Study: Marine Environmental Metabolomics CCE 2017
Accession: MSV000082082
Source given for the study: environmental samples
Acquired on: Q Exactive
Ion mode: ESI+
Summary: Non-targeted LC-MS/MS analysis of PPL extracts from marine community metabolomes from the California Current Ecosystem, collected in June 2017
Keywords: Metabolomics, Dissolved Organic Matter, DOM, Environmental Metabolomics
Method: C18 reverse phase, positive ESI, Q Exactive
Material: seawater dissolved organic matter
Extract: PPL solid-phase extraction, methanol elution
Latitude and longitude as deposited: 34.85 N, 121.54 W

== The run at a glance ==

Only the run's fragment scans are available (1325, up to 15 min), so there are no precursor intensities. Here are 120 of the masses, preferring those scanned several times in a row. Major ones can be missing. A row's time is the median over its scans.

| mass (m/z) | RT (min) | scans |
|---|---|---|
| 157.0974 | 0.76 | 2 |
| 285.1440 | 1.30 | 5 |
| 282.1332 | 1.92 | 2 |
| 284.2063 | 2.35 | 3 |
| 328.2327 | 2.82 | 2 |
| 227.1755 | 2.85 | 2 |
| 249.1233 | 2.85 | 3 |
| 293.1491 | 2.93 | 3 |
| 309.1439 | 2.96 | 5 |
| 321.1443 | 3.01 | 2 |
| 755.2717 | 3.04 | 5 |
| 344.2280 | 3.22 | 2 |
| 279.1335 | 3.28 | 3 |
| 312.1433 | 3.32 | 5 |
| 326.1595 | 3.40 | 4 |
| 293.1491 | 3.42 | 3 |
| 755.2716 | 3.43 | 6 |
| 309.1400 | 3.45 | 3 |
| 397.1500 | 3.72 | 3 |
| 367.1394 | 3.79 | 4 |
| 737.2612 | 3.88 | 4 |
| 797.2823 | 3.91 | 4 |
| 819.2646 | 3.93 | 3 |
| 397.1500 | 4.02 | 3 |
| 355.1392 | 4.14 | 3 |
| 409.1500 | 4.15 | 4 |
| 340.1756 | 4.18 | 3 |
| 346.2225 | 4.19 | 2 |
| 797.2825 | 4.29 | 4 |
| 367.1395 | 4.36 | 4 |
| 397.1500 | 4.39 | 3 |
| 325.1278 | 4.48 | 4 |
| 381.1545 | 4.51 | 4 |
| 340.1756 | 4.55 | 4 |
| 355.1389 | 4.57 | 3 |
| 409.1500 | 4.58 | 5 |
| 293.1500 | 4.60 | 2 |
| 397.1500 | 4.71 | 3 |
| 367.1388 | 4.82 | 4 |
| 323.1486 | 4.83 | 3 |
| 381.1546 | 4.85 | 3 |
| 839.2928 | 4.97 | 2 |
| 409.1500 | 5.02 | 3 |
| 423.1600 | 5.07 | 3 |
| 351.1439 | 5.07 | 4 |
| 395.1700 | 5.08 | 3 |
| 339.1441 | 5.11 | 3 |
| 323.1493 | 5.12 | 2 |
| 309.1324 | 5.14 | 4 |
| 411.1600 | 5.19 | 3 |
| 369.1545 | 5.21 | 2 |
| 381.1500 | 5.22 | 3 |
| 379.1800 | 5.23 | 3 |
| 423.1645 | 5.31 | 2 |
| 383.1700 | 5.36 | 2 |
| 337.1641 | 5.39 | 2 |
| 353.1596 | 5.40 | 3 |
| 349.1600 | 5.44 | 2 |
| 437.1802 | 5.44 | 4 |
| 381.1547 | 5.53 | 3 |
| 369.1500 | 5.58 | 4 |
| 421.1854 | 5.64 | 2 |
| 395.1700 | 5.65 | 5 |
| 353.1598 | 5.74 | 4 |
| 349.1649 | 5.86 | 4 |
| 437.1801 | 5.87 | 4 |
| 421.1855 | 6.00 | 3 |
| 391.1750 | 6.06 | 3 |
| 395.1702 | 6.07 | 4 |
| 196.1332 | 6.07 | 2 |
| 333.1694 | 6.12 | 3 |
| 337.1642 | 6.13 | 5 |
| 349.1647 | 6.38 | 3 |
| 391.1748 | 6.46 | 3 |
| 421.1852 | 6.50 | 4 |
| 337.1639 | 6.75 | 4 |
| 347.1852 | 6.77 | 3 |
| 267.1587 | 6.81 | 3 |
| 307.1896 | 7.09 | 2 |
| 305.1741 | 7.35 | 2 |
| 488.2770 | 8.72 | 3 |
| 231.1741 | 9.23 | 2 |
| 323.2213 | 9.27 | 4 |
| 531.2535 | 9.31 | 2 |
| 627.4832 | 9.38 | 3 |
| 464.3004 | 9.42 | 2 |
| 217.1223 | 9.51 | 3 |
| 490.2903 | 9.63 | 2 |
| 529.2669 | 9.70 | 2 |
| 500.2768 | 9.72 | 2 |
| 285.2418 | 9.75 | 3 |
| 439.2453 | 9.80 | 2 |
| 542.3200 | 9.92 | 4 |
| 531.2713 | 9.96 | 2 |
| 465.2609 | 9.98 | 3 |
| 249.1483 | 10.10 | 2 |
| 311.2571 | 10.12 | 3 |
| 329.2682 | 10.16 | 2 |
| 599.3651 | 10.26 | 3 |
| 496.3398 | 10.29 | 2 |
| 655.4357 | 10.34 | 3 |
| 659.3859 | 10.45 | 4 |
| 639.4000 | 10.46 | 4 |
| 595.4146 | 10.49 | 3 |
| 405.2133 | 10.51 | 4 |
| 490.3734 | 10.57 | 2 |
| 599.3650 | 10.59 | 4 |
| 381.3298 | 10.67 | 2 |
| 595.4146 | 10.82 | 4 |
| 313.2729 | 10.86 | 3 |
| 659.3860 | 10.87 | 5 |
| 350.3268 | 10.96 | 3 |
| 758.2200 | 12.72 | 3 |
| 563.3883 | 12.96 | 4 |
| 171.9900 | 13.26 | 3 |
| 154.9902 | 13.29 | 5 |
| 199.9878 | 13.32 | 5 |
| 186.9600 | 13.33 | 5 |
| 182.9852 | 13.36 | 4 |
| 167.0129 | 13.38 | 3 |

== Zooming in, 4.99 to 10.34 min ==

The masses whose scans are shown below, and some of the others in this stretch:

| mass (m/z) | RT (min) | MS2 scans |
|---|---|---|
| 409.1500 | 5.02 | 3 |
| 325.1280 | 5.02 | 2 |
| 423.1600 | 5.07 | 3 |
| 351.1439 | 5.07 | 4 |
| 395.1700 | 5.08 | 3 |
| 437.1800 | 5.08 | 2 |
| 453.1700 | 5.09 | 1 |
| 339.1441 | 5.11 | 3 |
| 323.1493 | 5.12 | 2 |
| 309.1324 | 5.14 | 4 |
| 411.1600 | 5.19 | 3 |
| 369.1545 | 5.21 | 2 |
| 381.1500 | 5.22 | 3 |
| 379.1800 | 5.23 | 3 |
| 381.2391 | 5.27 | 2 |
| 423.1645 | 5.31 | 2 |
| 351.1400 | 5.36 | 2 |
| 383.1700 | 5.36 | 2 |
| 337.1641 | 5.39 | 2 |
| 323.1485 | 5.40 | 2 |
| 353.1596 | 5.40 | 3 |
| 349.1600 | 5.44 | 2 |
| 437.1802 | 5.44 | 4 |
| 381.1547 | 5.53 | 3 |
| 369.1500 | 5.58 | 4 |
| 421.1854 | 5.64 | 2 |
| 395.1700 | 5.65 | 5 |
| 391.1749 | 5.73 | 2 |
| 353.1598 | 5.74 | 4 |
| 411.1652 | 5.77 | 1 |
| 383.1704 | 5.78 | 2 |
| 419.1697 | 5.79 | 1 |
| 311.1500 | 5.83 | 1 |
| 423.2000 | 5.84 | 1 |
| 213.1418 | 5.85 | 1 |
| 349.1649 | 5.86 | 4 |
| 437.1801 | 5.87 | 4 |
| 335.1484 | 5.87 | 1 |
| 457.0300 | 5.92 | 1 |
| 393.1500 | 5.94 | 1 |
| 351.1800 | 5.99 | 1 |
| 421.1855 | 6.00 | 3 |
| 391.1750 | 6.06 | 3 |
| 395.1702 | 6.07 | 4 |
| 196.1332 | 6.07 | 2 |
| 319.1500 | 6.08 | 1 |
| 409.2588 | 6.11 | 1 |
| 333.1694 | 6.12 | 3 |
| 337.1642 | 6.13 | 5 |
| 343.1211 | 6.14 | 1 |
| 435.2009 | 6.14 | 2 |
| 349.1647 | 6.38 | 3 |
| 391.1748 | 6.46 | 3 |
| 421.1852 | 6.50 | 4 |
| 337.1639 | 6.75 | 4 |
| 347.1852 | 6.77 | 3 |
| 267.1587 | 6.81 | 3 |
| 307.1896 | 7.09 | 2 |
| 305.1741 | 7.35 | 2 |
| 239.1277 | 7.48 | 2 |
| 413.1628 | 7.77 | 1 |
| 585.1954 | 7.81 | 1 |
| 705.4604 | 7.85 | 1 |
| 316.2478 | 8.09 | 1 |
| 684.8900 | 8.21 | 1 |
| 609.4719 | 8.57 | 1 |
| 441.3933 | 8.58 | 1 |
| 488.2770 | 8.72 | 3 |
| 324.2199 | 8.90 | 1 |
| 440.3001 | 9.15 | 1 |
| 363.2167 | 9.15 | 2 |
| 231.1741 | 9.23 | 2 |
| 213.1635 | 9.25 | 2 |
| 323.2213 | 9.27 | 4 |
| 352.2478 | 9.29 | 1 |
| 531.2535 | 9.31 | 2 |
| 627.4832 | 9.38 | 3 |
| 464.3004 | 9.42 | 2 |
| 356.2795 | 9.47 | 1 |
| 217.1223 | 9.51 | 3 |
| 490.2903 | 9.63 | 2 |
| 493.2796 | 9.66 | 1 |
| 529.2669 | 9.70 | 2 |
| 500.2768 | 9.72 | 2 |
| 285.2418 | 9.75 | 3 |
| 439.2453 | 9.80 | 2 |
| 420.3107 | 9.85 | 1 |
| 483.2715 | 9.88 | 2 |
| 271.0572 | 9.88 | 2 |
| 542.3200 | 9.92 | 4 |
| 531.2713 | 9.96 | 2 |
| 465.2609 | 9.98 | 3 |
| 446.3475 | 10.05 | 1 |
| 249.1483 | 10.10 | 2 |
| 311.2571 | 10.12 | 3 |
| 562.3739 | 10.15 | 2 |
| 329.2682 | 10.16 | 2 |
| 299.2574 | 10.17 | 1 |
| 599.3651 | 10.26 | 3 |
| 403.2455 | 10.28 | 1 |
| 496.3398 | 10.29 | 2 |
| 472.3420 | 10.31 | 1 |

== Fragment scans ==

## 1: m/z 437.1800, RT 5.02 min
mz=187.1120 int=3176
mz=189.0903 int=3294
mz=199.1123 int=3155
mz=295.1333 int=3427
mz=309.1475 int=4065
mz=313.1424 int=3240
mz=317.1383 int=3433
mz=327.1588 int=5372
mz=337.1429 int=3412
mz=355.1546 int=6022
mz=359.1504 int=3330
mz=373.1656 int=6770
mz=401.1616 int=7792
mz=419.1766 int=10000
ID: C22H29O9+; most likely C22H28O9 as [M+H]+. No structure assigned.
Assigned peaks: 373.1656 C21H25O6+ (CH2O2 + H2O lost); 355.1546 C21H23O5+; 337.1429 C21H21O4+; 327.1588 C20H23O4+; 317.1383 C18H21O5+; 295.1333 C19H19O3+; 199.1123 C14H15O+; 189.0903 C12H13O2+; 187.1120 C13H15O+

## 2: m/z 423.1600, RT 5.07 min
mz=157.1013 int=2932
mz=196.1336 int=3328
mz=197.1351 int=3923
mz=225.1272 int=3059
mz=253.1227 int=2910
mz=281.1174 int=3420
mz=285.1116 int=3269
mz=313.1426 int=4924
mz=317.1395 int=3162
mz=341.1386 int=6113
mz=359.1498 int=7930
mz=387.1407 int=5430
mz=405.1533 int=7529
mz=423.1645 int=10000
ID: Likely calcium adduct ion: CaC16H33NO7S+. This scan alone may not settle the call.

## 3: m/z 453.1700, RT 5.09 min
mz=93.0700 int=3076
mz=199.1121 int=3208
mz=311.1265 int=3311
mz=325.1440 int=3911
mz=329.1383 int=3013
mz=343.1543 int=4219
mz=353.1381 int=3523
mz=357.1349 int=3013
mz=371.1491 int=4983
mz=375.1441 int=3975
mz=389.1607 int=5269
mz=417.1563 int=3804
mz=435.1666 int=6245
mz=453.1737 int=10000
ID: Low-mass fragments fit 93.0700 C7H9+. Formula: undetermined. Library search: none.

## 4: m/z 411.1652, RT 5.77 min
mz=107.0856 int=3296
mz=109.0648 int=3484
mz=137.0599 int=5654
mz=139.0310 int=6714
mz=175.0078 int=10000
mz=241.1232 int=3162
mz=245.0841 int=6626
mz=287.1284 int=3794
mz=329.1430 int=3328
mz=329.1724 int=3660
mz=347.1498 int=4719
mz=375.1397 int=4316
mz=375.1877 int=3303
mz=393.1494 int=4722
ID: C20H27O9+; most likely C20H26O9 as [M+H]+. No structure assigned.
Assigned peaks: 347.1498 C19H23O6+ (CH2O2 + H2O lost); 287.1284 C17H19O4+; 241.1232 C16H17O2+; 137.0599 C8H9O2+; 109.0648 C7H9O+; 107.0856 C8H11+

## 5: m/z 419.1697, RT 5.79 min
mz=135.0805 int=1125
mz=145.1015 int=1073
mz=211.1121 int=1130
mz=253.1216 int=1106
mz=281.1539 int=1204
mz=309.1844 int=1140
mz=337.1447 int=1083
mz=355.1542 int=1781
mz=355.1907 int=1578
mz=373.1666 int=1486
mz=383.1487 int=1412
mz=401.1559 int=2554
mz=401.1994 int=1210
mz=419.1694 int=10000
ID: Ion formula C22H27O8+; adduct and structure open. This scan alone may not settle the call.
Assigned peaks: 419.1694 C22H27O8+ (precursor); 383.1487 C22H23O6+ (2 H2O lost); 355.1542 C21H23O5+ (CH2O2 + H2O lost); 337.1447 C21H21O4+; 281.1539 C19H21O2+; 253.1216 C17H17O2+; 211.1121 C15H15O+; 135.0805 C9H11O+

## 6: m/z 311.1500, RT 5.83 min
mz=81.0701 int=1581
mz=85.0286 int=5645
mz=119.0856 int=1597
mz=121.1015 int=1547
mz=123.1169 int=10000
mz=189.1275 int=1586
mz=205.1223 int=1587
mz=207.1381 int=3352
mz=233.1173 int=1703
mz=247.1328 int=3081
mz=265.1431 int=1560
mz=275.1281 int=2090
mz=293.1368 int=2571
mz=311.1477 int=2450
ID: Precursor loses 2 H2O to 275.1281. Low-mass fragments fit 123.1169 C9H15+, 121.1015 C9H13+, 119.0856 C9H11+, 85.0286 C4H5O2+, 81.0701 C6H9+. Tentative formulas, best first: C17H19N4O2+, score 0.50. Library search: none. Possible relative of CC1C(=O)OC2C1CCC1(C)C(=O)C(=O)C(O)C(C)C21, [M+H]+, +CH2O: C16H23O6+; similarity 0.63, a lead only.

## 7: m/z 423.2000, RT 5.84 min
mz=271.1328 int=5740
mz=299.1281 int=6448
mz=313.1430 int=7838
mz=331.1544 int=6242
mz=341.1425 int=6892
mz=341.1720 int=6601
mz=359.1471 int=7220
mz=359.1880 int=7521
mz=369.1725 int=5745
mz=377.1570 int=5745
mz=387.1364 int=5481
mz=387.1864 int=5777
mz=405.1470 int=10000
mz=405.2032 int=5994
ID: Best ion formula, uncertain: C22H31O8+.
Assigned peaks: 331.1544 C19H23O5+ (C3H8O3 lost); 313.1430 C19H21O4+; 271.1328 C17H19O3+

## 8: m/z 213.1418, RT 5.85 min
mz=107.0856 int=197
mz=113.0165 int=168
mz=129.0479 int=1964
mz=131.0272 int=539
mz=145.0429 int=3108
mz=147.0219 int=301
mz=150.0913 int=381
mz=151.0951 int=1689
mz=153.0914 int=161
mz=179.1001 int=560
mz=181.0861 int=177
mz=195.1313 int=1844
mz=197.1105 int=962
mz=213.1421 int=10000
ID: Precursor loses H2O to 195.1313. Low-mass fragments fit 107.0856 C8H11+. Formula: undetermined. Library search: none.

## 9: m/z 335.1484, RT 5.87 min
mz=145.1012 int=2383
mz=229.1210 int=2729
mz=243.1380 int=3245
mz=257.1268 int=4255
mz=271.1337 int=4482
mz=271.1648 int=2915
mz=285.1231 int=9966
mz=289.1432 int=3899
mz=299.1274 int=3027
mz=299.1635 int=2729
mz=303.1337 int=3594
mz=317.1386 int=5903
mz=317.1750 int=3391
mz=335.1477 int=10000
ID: C18H23O6+; most likely C18H22O6 as [M+H]+. No structure assigned.
Assigned peaks: 335.1477 C18H23O6+ (precursor); 317.1386 C18H21O5+ (H2O lost); 299.1274 C18H19O4+ (2 H2O lost); 289.1432 C17H21O4+ (CH2O2 lost); 271.1337 C17H19O3+ (CH2O2 + H2O lost); 243.1380 C16H19O2+ (C2H4O4 lost)

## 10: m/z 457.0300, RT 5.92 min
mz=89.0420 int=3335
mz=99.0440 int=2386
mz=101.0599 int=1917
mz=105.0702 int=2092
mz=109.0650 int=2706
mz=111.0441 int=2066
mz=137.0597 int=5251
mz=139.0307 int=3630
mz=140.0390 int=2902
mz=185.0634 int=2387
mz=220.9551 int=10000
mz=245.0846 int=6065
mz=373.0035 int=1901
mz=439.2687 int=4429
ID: Low-mass fragments fit 111.0441 C6H7O2+, 109.0650 C7H9O+, 105.0702 C8H9+, 101.0599 C5H9O2+, 99.0440 C5H7O2+. Formula: undetermined. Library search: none.

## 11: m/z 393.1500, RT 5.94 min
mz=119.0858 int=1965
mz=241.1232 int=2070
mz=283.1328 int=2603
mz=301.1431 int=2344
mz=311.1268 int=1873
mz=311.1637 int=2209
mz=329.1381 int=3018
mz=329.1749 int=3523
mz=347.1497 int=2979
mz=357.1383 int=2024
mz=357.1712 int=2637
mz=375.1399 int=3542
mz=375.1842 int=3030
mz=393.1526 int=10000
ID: Likely calcium adduct ion: CaC15H31NO6S+.

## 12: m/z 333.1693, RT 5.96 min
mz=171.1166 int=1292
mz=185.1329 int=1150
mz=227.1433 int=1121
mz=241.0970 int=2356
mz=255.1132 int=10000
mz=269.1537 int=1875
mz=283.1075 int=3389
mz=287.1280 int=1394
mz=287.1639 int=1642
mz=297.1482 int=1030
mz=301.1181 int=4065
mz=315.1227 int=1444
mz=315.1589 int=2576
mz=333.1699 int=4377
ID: Best ion formula, uncertain: C19H25O5+. This scan alone may not settle the call.

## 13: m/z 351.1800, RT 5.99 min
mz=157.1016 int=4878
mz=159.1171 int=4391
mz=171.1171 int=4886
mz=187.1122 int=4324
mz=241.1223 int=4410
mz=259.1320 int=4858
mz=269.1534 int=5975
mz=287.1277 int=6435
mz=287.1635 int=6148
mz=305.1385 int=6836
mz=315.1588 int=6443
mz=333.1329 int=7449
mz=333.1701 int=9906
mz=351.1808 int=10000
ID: C19H27O6+; most likely C19H26O6 as [M+H]+. No structure assigned.
Assigned peaks: 351.1808 C19H27O6+ (precursor); 333.1701 C19H25O5+ (H2O lost); 315.1588 C19H23O4+ (2 H2O lost); 305.1385 C17H21O5+ (C2H6O lost); 287.1635 C18H23O3+ (CH2O2 + H2O lost); 287.1277 C17H19O4+; 269.1534 C18H21O2+; 259.1320 C16H19O3+ (C3H8O3 lost); 241.1223 C16H17O2+; 187.1122 C13H15O+; 171.1171 C13H15+; 159.1171 C12H15+; 157.1016 C12H13+

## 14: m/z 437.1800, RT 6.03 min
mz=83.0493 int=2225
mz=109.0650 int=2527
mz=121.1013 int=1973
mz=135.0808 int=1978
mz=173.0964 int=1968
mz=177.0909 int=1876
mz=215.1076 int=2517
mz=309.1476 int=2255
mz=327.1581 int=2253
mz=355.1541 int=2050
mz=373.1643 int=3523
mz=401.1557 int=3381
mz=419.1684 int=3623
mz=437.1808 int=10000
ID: Best ion formula, uncertain: C22H29O9+.
Assigned peaks: 437.1808 C22H29O9+ (precursor); 373.1643 C21H25O6+ (CH2O2 + H2O lost); 355.1541 C21H23O5+; 327.1581 C20H23O4+; 309.1476 C20H21O3+; 215.1076 C14H15O2+; 177.0909 C11H13O2+; 173.0964 C12H13O+; 135.0808 C9H11O+; 121.1013 C9H13+; 109.0650 C7H9O+; 83.0493 C5H7O+

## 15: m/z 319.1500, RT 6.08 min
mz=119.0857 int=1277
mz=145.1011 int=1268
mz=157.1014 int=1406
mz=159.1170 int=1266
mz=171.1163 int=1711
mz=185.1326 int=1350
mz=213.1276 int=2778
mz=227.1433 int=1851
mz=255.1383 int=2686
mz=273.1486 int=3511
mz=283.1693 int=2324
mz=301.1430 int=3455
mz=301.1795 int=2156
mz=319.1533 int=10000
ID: Low-mass fragments fit 159.1170 C12H15+, 157.1014 C12H13+, 119.0857 C9H11+. Formula: undetermined. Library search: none.

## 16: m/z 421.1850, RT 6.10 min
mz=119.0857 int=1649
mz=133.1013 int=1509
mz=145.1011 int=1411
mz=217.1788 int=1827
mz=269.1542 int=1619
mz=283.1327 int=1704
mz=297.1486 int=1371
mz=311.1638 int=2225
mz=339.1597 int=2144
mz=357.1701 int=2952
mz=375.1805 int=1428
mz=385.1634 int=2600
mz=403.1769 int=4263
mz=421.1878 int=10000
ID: C22H29O8+; most likely C22H28O8 as [M+H]+. No structure assigned.
Assigned peaks: 421.1878 C22H29O8+ (precursor); 385.1634 C22H25O6+ (2 H2O lost); 375.1805 C21H27O6+ (CH2O2 lost); 357.1701 C21H25O5+ (CH2O2 + H2O lost); 339.1597 C21H23O4+; 311.1638 C20H23O3+; 297.1486 C19H21O3+; 283.1327 C18H19O3+; 269.1542 C18H21O2+; 119.0857 C9H11+

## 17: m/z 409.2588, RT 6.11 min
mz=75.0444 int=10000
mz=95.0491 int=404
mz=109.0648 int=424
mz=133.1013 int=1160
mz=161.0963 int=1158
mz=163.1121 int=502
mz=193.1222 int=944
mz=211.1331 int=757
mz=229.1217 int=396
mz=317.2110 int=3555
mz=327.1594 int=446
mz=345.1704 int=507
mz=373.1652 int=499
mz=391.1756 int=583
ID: Best ion formula, uncertain: C23H37O6+.
Assigned peaks: 317.2110 C20H29O3+ (C3H8O3 lost); 211.1331 C12H19O3+; 193.1222 C12H17O2+; 163.1121 C11H15O+; 161.0963 C11H13O+; 109.0648 C7H9O+; 95.0491 C6H7O+; 75.0444 C3H7O2+

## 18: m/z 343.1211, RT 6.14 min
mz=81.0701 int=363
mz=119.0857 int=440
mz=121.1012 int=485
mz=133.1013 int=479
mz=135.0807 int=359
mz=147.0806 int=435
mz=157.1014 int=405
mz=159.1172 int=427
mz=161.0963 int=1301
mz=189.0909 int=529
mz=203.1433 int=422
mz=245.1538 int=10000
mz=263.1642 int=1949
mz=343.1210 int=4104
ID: C16H23O6S+; most likely C16H22O6S as [M+H]+. No structure assigned.
Assigned peaks: 343.1210 C16H23O6S+ (precursor); 263.1642 C16H23O3+ (SO3 lost); 245.1538 C16H21O2+ (H2O4S lost); 203.1433 C14H19O+; 189.0909 C12H13O2+; 161.0963 C11H13O+; 159.1172 C12H15+; 157.1014 C12H13+; 147.0806 C10H11O+; 121.1012 C9H13+; 119.0857 C9H11+

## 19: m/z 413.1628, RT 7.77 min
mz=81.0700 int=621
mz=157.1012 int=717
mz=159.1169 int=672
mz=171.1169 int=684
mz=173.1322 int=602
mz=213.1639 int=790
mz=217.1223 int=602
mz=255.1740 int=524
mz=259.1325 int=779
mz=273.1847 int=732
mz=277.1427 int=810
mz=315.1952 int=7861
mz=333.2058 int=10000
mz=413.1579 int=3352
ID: C20H29O7S+; most likely C20H28O7S as [M+H]+. No structure assigned. This ion alone may not settle the call.
Assigned peaks: 333.2058 C20H29O4+ (SO3 lost); 315.1952 C20H27O3+ (H2O4S lost); 277.1427 C16H21O4+; 273.1847 C18H25O2+; 259.1325 C16H19O3+; 255.1740 C18H23O+; 217.1223 C14H17O2+; 213.1639 C16H21+; 173.1322 C13H17+; 171.1169 C13H15+; 159.1169 C12H15+; 157.1012 C12H13+; 81.0700 C6H9+

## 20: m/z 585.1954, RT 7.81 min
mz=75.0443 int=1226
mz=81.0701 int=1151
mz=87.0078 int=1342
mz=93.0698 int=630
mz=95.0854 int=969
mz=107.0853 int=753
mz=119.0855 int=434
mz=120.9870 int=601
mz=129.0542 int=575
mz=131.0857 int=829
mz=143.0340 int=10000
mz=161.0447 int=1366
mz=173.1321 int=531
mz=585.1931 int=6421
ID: Low-mass fragments fit 173.1321 C13H17+, 161.0447 C6H9O5+, 143.0340 C6H7O4+, 131.0857 C10H11+, 107.0853 C8H11+, 95.0854 C7H11+, 93.0698 C7H9+, 87.0078 C3H3O3+, 81.0701 C6H9+, 75.0443 C3H7O2+. Tentative formulas, best first: C30H33O12+, score 0.46. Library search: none.

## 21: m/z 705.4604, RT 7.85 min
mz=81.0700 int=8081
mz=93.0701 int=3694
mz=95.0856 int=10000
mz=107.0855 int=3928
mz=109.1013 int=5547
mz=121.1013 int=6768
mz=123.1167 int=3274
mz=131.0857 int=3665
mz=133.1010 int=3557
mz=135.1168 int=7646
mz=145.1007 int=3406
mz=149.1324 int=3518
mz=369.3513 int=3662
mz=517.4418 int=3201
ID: Low-mass fragments fit 149.1324 C11H17+, 135.1168 C10H15+, 131.0857 C10H11+, 123.1167 C9H15+, 121.1013 C9H13+, 109.1013 C8H13+, 107.0855 C8H11+, 95.0856 C7H11+, 93.0701 C7H9+, 81.0700 C6H9+. Tentative formulas, best first: C39H66N2O7P+, score 0.17. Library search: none.

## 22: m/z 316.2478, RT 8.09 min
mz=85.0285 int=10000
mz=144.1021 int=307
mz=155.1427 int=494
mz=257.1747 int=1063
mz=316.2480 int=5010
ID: Ion formula C17H34NO4+; adduct and structure open. Likely class: Fatty Acyls.
Assigned peaks: 316.2480 C17H34NO4+ (precursor); 257.1747 C14H25O4+ (C3H9N lost); 155.1427 C10H19O+; 85.0285 C4H5O2+

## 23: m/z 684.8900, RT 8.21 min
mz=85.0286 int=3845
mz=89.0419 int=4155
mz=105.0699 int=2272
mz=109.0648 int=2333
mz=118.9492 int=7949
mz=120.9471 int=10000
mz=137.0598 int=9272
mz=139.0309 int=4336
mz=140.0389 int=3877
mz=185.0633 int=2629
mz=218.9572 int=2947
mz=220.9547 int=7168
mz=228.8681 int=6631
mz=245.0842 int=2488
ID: Low-mass fragments fit 137.0598 C8H9O2+, 109.0648 C7H9O+, 105.0699 C8H9+, 85.0286 C4H5O2+. Formula: undetermined. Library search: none.

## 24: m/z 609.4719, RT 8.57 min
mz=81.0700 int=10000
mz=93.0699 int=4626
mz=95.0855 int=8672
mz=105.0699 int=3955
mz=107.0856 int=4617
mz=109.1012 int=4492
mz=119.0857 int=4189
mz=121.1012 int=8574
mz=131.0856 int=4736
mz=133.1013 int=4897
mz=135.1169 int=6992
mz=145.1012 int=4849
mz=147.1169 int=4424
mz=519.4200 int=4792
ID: Best ion formula, uncertain: C36H65O7+.
Assigned peaks: 519.4200 C36H55O2+; 147.1169 C11H15+; 135.1169 C10H15+; 131.0856 C10H11+; 121.1012 C9H13+; 119.0857 C9H11+; 109.1012 C8H13+; 107.0856 C8H11+; 105.0699 C8H9+; 95.0855 C7H11+; 93.0699 C7H9+; 81.0700 C6H9+

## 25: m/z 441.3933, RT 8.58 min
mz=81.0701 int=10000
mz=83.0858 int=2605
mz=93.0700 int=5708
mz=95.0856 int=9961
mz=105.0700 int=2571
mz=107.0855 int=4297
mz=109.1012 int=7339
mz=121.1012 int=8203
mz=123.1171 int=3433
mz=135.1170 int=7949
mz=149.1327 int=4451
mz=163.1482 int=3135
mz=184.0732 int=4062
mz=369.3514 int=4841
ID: Ion C27H53O4+; neutral C27H52O4, RDBE 2; structure open.
Assigned peaks: 369.3514 C27H45+; 163.1482 C12H19+; 149.1327 C11H17+; 135.1170 C10H15+; 123.1171 C9H15+; 121.1012 C9H13+; 109.1012 C8H13+; 107.0855 C8H11+; 105.0700 C8H9+; 95.0856 C7H11+; 93.0700 C7H9+; 83.0858 C6H11+; 81.0701 C6H9+

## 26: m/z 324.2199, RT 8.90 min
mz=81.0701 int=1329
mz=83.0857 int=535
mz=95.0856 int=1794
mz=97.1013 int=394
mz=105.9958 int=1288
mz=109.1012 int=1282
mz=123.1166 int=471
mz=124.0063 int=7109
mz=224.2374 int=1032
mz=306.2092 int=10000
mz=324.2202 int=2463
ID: C15H34NO4S+; most likely C15H33NO4S as [M+H]+. No structure assigned. Likely class: Organic sulfonic acids and derivatives.
Ranked candidates for C15H33NO4S [M+H]+: 0.16 CCCCCCCCCCCCC(O)C(N)CS(=O)(=O)O (in silico); 0.84 other
Assigned peaks: 324.2202 C15H34NO4S+ (precursor); 306.2092 C15H32NO3S+ (H2O lost); 224.2374 C15H30N+; 124.0063 C2H6NO3S+; 123.1166 C9H15+; 109.1012 C8H13+; 105.9958 C2H4NO2S+; 95.0856 C7H11+; 83.0857 C6H11+; 81.0701 C6H9+

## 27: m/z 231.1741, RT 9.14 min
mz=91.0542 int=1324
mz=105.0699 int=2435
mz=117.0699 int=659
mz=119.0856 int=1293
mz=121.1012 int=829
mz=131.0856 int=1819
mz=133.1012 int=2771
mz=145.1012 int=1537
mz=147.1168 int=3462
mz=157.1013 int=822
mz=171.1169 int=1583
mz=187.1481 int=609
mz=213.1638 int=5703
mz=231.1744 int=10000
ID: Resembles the [M+H-2H2O]+ spectrum of 5-hydroxyculmorin (CC1(C)C(O)CCC2(C)C3C(O)CC2(C)C(O)C31, m/z 219.1743); the precursor differs by +C. (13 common, 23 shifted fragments) Ion formula C16H23O+. The formula is firmer than the structure.
Assigned peaks: 231.1744 C16H23O+ (precursor); 213.1638 C16H21+ (H2O lost); 187.1481 C14H19+ (C2H4O lost); 171.1169 C13H15+ (C3H8O lost); 157.1013 C12H13+ (C4H10O lost); 147.1168 C11H15+ (C5H8O lost); 131.0856 C10H11+; 121.1012 C9H13+; 119.0856 C9H11+; 117.0699 C9H9+; 105.0699 C8H9+; 91.0542 C7H7+

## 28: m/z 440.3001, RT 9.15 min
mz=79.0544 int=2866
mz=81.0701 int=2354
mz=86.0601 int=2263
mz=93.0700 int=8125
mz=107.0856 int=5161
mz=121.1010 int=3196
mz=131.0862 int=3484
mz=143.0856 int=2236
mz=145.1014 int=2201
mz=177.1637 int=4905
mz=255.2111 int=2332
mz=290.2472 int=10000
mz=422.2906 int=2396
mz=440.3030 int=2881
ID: Ion formula C24H42NO6+; adduct and structure open.
Assigned peaks: 440.3030 C24H42NO6+ (precursor); 422.2906 C24H40NO5+ (H2O lost); 290.2472 C19H32NO+; 177.1637 C13H21+; 143.0856 C11H11+; 131.0862 C10H11+; 121.1010 C9H13+; 107.0856 C8H11+; 93.0700 C7H9+; 86.0601 C4H8NO+; 81.0701 C6H9+; 79.0544 C6H7+

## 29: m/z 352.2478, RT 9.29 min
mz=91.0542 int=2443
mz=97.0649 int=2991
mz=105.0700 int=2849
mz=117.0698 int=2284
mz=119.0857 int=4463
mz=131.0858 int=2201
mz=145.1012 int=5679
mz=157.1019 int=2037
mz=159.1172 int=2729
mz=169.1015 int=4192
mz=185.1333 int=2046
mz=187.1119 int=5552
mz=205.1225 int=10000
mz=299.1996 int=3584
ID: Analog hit: Iloprost | CC#CCC(C)C(O)C=CC1C(O)CC2CC(=CCCCC(=O)O)CC21 | [M+NH4]+ | delta -26.0157 | -C2H2. (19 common, 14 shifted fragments) That gives C20H30O4 ([M+NH4]+). The link is tentative.
Assigned peaks: 205.1225 C13H17O2+; 187.1119 C13H15O+; 185.1333 C14H17+; 169.1015 C13H13+; 159.1172 C12H15+; 157.1019 C12H13+; 131.0858 C10H11+; 119.0857 C9H11+; 117.0698 C9H9+; 105.0700 C8H9+; 97.0649 C6H9O+; 91.0542 C7H7+

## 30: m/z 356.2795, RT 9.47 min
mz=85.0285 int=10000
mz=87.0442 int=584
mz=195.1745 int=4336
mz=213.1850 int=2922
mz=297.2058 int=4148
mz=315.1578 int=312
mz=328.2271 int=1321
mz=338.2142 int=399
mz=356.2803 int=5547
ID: Ion formula C20H38NO4+; adduct and structure open. Likely class: Fatty Acyls.
Assigned peaks: 356.2803 C20H38NO4+ (precursor); 297.2058 C17H29O4+ (C3H9N lost); 213.1850 C13H25O2+; 195.1745 C13H23O+; 87.0442 C4H7O2+; 85.0285 C4H5O2+

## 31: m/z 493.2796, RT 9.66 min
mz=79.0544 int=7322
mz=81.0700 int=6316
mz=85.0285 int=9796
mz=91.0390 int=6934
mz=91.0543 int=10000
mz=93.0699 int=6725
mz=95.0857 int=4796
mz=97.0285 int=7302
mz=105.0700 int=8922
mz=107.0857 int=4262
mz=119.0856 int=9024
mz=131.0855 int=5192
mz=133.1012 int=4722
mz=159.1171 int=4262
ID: Ion formula C27H41O8+; adduct and structure open.
Assigned peaks: 159.1171 C12H15+; 131.0855 C10H11+; 119.0856 C9H11+; 107.0857 C8H11+; 105.0700 C8H9+; 97.0285 C5H5O2+; 95.0857 C7H11+; 93.0699 C7H9+; 91.0543 C7H7+; 91.0390 C3H7O3+; 85.0285 C4H5O2+; 81.0700 C6H9+; 79.0544 C6H7+

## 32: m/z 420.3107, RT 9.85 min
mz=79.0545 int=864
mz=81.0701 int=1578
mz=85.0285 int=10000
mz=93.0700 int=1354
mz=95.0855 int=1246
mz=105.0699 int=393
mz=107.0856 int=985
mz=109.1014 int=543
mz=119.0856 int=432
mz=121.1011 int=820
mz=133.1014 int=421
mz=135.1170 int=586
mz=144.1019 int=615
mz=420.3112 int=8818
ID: Lipid: CAR 18:4 (C25H41NO4, [M+H]+).
Assigned peaks: 420.3112 C25H42NO4+ (precursor); 144.1019 C7H14NO2+; 135.1170 C10H15+; 121.1011 C9H13+; 119.0856 C9H11+; 109.1014 C8H13+; 107.0856 C8H11+; 95.0855 C7H11+; 93.0700 C7H9+; 85.0285 C4H5O2+; 81.0701 C6H9+; 79.0545 C6H7+

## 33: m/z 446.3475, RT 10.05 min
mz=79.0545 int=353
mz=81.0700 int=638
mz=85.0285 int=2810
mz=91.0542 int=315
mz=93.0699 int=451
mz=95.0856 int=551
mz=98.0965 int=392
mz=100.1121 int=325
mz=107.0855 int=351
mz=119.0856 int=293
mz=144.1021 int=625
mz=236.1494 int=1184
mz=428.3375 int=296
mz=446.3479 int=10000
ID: C24H48NO6+; most likely C24H47NO6 as [M+H]+. No structure assigned.
Assigned peaks: 446.3479 C24H48NO6+ (precursor); 428.3375 C24H46NO5+ (H2O lost); 236.1494 C10H22NO5+; 144.1021 C7H14NO2+; 119.0856 C9H11+; 107.0855 C8H11+; 100.1121 C6H14N+; 98.0965 C6H12N+; 95.0856 C7H11+; 93.0699 C7H9+; 91.0542 C7H7+; 85.0285 C4H5O2+; 81.0700 C6H9+; 79.0545 C6H7+

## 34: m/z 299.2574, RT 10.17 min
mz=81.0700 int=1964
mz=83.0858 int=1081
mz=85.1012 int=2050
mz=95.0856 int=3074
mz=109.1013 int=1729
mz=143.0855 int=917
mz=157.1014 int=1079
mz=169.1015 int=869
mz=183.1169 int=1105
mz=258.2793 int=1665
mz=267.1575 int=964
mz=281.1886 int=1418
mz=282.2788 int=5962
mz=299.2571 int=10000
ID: Low-mass fragments fit 109.1013 C8H13+, 95.0856 C7H11+, 85.1012 C6H13+, 83.0858 C6H11+, 81.0700 C6H9+. Formula: undetermined. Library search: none.

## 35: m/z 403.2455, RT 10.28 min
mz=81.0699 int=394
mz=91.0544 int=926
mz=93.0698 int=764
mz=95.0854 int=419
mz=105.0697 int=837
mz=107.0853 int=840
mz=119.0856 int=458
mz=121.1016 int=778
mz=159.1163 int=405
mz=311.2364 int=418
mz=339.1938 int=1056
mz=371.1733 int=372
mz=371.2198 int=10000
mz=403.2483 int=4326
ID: C22H36NaO5+; most likely C22H36O5 as [M+Na]+. No structure assigned.
Ranked candidates for C22H36O5 [M+Na]+: 0.08 COC1OC2(OC)CC(O)C(C)C2C2C(C(C)=CCC=C(C)C)CC(O)C12; 0.05 CCCCCC(C=CC1C(OC)CC(=O)C1CC=CCCCC(=O)O)OC; 0.87 other
Assigned peaks: 403.2483 C22H36NaO5+ (precursor); 371.2198 C21H32NaO4+ (CH4O lost); 311.2364 C22H31O+; 159.1163 C12H15+; 121.1016 C9H13+; 119.0856 C9H11+; 107.0853 C8H11+; 105.0697 C8H9+; 95.0854 C7H11+; 93.0698 C7H9+; 91.0544 C7H7+

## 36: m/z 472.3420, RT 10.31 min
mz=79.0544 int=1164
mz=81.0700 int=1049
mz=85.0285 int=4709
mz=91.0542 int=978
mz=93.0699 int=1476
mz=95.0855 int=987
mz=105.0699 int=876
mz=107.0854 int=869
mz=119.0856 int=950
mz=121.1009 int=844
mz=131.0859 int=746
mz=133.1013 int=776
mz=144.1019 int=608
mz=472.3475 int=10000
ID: [M]+ of C29H46NO4. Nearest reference: CAR 22:6; the fit is partial. Compound class: acylcarnitine.
Assigned peaks: 472.3475 C29H46NO4+ (precursor); 144.1019 C7H14NO2+; 131.0859 C10H11+; 107.0854 C8H11+; 95.0855 C7H11+; 93.0699 C7H9+; 91.0542 C7H7+; 85.0285 C4H5O2+; 81.0700 C6H9+; 79.0544 C6H7+

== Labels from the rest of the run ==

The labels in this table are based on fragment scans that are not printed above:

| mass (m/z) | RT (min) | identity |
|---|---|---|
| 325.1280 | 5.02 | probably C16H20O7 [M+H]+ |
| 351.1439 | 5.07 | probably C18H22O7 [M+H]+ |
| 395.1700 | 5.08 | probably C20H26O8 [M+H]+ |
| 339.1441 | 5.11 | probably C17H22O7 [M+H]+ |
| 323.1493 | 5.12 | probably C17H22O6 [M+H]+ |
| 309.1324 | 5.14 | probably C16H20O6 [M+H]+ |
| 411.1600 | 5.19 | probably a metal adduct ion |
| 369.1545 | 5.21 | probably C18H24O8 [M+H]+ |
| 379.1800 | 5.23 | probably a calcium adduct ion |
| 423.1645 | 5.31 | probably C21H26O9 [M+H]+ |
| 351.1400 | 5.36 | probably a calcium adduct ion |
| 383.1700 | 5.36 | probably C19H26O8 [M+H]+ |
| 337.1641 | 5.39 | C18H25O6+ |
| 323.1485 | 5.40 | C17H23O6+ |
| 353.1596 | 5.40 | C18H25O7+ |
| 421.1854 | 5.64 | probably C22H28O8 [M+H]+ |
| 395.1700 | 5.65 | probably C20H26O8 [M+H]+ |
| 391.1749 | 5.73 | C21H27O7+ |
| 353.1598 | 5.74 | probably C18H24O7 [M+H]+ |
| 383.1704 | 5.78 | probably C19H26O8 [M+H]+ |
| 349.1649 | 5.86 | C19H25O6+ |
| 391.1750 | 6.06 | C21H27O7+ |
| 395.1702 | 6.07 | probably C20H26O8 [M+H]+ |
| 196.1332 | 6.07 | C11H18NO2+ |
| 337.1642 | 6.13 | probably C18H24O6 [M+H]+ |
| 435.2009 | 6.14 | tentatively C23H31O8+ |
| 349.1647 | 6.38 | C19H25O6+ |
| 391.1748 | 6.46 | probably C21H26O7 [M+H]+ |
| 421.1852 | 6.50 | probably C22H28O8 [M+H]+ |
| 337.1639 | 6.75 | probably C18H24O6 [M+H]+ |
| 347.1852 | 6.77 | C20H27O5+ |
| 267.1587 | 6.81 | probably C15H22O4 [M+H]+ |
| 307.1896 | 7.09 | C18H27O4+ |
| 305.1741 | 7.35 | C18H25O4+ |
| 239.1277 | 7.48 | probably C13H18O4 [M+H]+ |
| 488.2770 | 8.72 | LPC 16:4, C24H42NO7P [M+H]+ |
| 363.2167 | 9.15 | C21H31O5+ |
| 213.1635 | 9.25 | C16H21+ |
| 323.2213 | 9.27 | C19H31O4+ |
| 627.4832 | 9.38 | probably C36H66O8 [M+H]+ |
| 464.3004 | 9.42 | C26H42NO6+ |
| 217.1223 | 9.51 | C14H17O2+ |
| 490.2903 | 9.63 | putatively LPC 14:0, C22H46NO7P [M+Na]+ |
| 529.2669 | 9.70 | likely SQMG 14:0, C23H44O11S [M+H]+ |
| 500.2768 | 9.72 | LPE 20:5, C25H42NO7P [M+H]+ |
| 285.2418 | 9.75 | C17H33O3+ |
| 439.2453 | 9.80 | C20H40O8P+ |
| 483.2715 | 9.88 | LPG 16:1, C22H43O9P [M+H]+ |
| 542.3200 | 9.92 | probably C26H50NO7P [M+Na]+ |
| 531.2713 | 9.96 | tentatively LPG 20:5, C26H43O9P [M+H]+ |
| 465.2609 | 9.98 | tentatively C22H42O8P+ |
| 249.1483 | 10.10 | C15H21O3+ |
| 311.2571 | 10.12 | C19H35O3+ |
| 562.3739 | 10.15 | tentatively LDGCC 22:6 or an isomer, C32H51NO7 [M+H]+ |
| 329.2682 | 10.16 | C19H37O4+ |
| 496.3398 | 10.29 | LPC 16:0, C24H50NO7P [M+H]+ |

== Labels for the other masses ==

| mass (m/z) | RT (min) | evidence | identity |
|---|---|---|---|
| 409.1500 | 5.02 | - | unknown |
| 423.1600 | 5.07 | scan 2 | probably a calcium adduct ion |
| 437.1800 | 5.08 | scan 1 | probably C22H28O9 [M+H]+ |
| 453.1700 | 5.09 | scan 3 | unknown |
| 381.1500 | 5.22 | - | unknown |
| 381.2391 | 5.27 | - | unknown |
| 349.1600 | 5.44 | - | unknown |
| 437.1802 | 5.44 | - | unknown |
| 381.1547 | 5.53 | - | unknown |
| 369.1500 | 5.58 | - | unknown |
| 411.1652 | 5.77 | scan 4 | probably C20H26O9 [M+H]+ |
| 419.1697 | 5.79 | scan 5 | probably C22H27O8+ |
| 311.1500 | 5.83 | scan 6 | unknown |
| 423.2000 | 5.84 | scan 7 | tentatively C22H31O8+ |
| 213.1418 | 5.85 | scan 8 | unknown |
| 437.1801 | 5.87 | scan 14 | tentatively C22H29O9+ |
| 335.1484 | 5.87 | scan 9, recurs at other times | probably C18H22O6 [M+H]+ (perhaps background, or a peak's tail) |
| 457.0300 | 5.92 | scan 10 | unknown |
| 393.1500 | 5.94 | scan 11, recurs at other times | probably a calcium adduct ion (perhaps background, or a peak's tail) |
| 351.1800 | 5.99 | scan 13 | probably C19H26O6 [M+H]+ |
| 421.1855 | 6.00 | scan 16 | probably C22H28O8 [M+H]+ |
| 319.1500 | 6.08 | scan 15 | unknown |
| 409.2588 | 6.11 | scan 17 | tentatively C23H37O6+ |
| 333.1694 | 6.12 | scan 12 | tentatively C19H25O5+ |
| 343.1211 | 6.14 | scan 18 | probably C16H22O6S [M+H]+ |
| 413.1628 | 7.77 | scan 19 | probably C20H28O7S [M+H]+ |
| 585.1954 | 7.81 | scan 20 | unknown |
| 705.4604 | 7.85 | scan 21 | unknown |
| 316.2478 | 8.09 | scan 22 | C17H34NO4+ |
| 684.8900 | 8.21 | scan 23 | unknown |
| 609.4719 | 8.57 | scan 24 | tentatively C36H65O7+ |
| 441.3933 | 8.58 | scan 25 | C27H53O4+ |
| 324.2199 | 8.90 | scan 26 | probably C15H33NO4S [M+H]+ |
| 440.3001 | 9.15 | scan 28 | C24H42NO6+ |
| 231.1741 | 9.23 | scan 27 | C16H23O+ |
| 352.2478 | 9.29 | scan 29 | probably C20H30O4 [M+NH4]+ |
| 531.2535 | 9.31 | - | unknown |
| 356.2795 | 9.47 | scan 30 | C20H38NO4+ |
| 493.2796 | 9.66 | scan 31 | C27H41O8+ |
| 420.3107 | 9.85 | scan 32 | CAR 18:4, C25H41NO4 [M+H]+ |
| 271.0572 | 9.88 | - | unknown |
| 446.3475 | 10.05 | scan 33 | probably C24H47NO6 [M+H]+ |
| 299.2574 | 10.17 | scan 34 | unknown |
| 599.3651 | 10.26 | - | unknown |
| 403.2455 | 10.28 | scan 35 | probably C22H36O5 [M+Na]+ |
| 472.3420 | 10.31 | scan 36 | tentatively CAR 22:6 or an isomer, C29H46NO4 [M]+ |